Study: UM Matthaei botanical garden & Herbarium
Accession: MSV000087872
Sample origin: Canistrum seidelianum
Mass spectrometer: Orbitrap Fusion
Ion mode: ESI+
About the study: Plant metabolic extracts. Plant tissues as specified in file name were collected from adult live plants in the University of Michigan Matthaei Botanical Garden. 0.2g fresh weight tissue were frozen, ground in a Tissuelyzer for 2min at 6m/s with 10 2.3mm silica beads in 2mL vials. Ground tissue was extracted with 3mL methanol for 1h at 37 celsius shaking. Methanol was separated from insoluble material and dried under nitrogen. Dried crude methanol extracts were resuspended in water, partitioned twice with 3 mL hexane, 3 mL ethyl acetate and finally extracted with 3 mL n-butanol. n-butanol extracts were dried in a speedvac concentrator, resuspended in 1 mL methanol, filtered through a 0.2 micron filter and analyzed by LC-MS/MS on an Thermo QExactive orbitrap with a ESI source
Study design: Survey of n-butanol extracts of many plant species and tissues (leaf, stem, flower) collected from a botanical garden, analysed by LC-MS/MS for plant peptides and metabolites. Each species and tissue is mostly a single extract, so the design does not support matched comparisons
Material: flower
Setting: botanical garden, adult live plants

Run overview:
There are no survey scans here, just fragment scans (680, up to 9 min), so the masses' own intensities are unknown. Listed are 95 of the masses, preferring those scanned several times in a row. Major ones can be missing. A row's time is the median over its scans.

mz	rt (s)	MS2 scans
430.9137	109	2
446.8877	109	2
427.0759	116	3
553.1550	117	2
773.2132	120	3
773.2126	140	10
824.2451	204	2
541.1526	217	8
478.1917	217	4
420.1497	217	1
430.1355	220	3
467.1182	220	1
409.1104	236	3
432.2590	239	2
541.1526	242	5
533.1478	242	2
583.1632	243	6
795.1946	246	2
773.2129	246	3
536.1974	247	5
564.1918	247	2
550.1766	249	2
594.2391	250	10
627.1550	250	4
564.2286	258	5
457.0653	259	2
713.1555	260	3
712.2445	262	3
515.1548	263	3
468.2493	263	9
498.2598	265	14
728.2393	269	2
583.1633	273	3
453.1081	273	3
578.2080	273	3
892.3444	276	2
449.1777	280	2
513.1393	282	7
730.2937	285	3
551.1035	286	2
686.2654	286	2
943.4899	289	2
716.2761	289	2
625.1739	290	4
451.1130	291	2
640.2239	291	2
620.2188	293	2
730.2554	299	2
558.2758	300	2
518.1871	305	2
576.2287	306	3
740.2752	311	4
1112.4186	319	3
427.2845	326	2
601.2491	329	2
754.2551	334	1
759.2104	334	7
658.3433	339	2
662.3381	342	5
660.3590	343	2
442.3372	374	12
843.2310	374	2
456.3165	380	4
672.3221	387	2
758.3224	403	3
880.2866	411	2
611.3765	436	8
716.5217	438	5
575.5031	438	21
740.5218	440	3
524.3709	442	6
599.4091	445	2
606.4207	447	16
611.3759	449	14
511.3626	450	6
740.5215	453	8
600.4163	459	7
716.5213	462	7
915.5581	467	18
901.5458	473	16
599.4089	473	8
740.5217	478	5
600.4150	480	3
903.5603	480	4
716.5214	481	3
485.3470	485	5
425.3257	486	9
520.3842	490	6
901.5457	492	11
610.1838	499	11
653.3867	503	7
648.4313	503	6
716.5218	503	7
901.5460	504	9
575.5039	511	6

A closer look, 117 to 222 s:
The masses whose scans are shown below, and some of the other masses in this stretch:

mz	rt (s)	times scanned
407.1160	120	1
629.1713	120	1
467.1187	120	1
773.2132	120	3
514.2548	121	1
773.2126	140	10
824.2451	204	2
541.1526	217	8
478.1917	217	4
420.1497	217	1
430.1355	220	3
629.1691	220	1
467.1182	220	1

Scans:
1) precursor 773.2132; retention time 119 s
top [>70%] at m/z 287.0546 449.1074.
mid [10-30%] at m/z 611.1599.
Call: The ion is C33H41O21+. (p = 1.00). Class: Flavonoids.
Fragment ions:
m/z 611.1599 C27H31O16+ (loss of C6H10O5)
m/z 449.1074 C21H21O11+
m/z 287.0546 C15H11O6+

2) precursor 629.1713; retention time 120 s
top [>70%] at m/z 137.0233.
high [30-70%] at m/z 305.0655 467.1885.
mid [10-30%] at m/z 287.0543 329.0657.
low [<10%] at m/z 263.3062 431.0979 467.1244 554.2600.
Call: C27H33O17+; most likely C27H32O17 as [M+H]+. No structure assigned. (p = 0.92).
Fragment ions:
m/z 431.0979 C21H19O10+ (loss of C6H14O7)
m/z 329.0657 C17H13O7+
m/z 305.0655 C15H13O7+
m/z 287.0543 C15H11O6+
m/z 137.0233 C7H5O3+

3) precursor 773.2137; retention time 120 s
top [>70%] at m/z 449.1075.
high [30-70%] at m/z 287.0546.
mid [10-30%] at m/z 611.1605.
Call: The ion is C33H41O21+. (p = 1.00).
Fragment ions:
m/z 611.1605 C27H31O16+ (loss of C6H10O5)
m/z 449.1075 C21H21O11+
m/z 287.0546 C15H11O6+

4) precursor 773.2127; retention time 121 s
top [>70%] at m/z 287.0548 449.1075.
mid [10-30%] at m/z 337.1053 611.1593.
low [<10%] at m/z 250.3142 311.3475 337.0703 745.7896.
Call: The ion is C33H41O21+. (p = 1.00). Class: Flavonoids.
Fragment ions:
m/z 611.1593 C27H31O16+ (loss of C6H10O5)
m/z 449.1075 C21H21O11+
m/z 337.0703 C19H13O6+
m/z 287.0548 C15H11O6+

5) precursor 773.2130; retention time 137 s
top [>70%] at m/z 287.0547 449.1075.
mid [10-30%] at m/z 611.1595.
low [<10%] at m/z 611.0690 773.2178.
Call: The ion is C33H41O21+. (p = 1.00).
Fragment ions:
m/z 773.2178 precursor
m/z 611.1595 C27H31O16+ (loss of C6H10O5)
m/z 449.1075 C21H21O11+
m/z 287.0547 C15H11O6+

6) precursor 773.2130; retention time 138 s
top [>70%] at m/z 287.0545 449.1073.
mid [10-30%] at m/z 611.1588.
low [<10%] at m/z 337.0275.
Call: The ion is C33H41O21+. (p = 1.00).
Fragment ions:
m/z 611.1588 C27H31O16+ (loss of C6H10O5)
m/z 449.1073 C21H21O11+
m/z 287.0545 C15H11O6+

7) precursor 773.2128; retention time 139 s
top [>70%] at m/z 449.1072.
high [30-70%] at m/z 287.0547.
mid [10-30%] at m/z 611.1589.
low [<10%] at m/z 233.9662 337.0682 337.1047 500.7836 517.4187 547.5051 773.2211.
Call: The ion is C33H41O21+. (p = 1.00).
Fragment ions:
m/z 773.2211 precursor
m/z 611.1589 C27H31O16+ (loss of C6H10O5)
m/z 449.1072 C21H21O11+
m/z 287.0547 C15H11O6+

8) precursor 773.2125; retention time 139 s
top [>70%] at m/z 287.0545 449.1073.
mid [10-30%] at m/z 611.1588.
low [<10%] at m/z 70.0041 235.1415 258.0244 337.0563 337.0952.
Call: The ion is C33H41O21+. (p = 1.00).
Fragment ions:
m/z 611.1588 C27H31O16+ (loss of C6H10O5)
m/z 449.1073 C21H21O11+
m/z 337.0563 C15H13O9+
m/z 287.0545 C15H11O6+

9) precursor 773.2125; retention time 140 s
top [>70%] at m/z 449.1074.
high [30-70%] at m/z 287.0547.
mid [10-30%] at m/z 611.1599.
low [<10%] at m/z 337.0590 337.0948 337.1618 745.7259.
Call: The ion is C33H41O21+. (p = 1.00).
Fragment ions:
m/z 611.1599 C27H31O16+ (loss of C6H10O5)
m/z 449.1074 C21H21O11+
m/z 287.0547 C15H11O6+

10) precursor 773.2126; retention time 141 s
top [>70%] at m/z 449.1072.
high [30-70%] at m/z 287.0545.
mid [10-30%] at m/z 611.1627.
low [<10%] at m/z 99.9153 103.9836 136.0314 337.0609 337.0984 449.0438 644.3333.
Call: The ion is C33H41O21+. (p = 1.00). Class: Flavonoids.
Fragment ions:
m/z 611.1627 C27H31O16+ (loss of C6H10O5)
m/z 449.1072 C21H21O11+
m/z 449.0438 C12H17O18+
m/z 337.0984 C9H21O13+
m/z 287.0545 C15H11O6+

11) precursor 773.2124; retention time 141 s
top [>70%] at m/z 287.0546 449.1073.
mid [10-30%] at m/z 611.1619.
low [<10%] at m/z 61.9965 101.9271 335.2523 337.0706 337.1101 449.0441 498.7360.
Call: The ion is C33H41O21+. (p = 1.00).
Fragment ions:
m/z 611.1619 C27H31O16+ (loss of C6H10O5)
m/z 449.1073 C21H21O11+
m/z 449.0441 C12H17O18+
m/z 337.0706 C19H13O6+
m/z 287.0546 C15H11O6+

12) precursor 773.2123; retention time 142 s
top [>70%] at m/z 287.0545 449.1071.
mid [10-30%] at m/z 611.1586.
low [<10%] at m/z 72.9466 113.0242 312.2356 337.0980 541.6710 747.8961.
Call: The ion is C33H41O21+. (p = 1.00).
Fragment ions:
m/z 611.1586 C27H31O16+ (loss of C6H10O5)
m/z 449.1071 C21H21O11+
m/z 337.0980 C9H21O13+
m/z 287.0545 C15H11O6+

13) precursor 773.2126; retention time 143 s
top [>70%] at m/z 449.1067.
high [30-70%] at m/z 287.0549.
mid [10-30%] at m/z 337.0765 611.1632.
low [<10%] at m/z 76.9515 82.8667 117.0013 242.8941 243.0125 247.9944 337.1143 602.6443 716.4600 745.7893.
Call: The ion is C33H41O21+. (p = 1.00).
Fragment ions:
m/z 611.1632 C27H31O16+ (loss of C6H10O5)
m/z 449.1067 C21H21O11+
m/z 337.1143 C13H21O10+
m/z 337.0765 C12H17O11+
m/z 287.0549 C15H11O6+

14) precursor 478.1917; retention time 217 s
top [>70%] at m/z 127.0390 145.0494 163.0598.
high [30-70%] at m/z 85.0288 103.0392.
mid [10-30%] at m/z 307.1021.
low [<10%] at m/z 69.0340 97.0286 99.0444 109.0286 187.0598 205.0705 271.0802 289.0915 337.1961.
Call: C20H32NO12+; most likely C20H28O12 as [M+NH4]+. No structure assigned. (p = 1.00).
Fragment ions:
m/z 307.1021 C12H19O9+ (loss of C8H13NO3)
m/z 289.0915 C12H17O8+ (loss of C8H15NO4)
m/z 163.0598 C6H11O5+
m/z 145.0494 C6H9O4+
m/z 127.0390 C6H7O3+
m/z 103.0392 C4H7O3+
m/z 99.0444 C5H7O2+
m/z 97.0286 C5H5O2+
m/z 85.0288 C4H5O2+

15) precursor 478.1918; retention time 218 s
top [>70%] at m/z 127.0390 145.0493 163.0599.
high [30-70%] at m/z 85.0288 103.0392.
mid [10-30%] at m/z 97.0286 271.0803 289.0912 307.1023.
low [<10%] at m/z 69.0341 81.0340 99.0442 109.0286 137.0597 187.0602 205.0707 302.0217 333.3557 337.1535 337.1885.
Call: C20H32NO12+; most likely C20H28O12 as [M+NH4]+. No structure assigned. (p = 1.00).
Fragment ions:
m/z 307.1023 C12H19O9+ (loss of C8H13NO3)
m/z 289.0912 C12H17O8+ (loss of C8H15NO4)
m/z 271.0803 C12H15O7+
m/z 163.0599 C6H11O5+
m/z 145.0493 C6H9O4+
m/z 127.0390 C6H7O3+
m/z 109.0286 C6H5O2+
m/z 103.0392 C4H7O3+
m/z 99.0442 C5H7O2+
m/z 97.0286 C5H5O2+
m/z 85.0288 C4H5O2+
m/z 69.0341 C4H5O+

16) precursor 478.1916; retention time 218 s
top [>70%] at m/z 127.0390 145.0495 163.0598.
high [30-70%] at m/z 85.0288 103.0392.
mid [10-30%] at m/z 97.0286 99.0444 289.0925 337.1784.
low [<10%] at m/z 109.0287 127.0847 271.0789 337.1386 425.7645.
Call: C20H32NO12+; most likely C20H28O12 as [M+NH4]+. No structure assigned. (p = 0.98).
Fragment ions:
m/z 289.0925 C12H17O8+ (loss of C8H15NO4)
m/z 163.0598 C6H11O5+
m/z 145.0495 C6H9O4+
m/z 127.0390 C6H7O3+
m/z 109.0287 C6H5O2+
m/z 103.0392 C4H7O3+
m/z 99.0444 C5H7O2+
m/z 97.0286 C5H5O2+
m/z 85.0288 C4H5O2+

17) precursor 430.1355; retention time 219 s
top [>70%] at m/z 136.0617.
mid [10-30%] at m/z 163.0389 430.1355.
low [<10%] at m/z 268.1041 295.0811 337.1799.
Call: C19H20N5O7+; most likely C19H19N5O7 as [M+H]+. No structure assigned. (p = 1.00).
Fragment ions:
m/z 430.1355 precursor
m/z 268.1041 C10H14N5O4+ (loss of C9H6O3)
m/z 163.0389 C9H7O3+
Candidates for C19H19N5O7 [M+H]+, with the chance of each:
Nc1ncnc2c1ncn2C1OC(COC(=O)C=Cc2ccc(O)c(O)c2)C(O)C1O (in silico), p=0.23
not listed, p=0.77

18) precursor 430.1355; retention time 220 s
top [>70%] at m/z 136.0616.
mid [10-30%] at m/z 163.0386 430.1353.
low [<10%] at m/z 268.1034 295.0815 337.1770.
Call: C19H20N5O7+; most likely C19H19N5O7 as [M+H]+. No structure assigned. (p = 1.00).
Fragment ions:
m/z 430.1353 precursor
m/z 295.0815 C14H15O7+ (loss of C5H5N5)
m/z 163.0386 C9H7O3+
Candidates for C19H19N5O7 [M+H]+, with the chance of each:
Nc1ncnc2c1ncn2C1OC(COC(=O)C=Cc2ccc(O)c(O)c2)C(O)C1O (in silico), p=0.23
not listed, p=0.77

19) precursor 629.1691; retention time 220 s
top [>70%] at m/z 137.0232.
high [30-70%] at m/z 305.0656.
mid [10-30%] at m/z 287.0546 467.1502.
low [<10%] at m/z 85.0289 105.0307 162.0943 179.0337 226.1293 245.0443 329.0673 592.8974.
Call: C27H33O17+; most likely C27H32O17 as [M+H]+. No structure assigned. (p = 0.94). Class: Flavonoids.
Fragment ions:
m/z 329.0673 C17H13O7+
m/z 305.0656 C15H13O7+
m/z 287.0546 C15H11O6+
m/z 245.0443 C13H9O5+
m/z 179.0337 C9H7O4+
m/z 137.0232 C7H5O3+
m/z 85.0289 C4H5O2+

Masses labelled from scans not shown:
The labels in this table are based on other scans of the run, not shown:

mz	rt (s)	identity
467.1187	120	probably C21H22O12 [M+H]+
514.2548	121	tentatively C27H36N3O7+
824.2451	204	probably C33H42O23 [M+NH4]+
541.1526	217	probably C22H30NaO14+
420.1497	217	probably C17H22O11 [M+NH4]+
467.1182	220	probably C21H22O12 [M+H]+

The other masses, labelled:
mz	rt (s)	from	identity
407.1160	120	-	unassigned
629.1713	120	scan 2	probably C27H32O17 [M+H]+
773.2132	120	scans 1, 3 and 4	C33H41O21+
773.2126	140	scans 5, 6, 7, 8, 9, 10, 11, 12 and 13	C33H41O21+
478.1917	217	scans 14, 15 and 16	probably C20H28O12 [M+NH4]+
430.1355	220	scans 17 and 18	probably C19H19N5O7 [M+H]+
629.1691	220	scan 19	probably C27H32O17 [M+H]+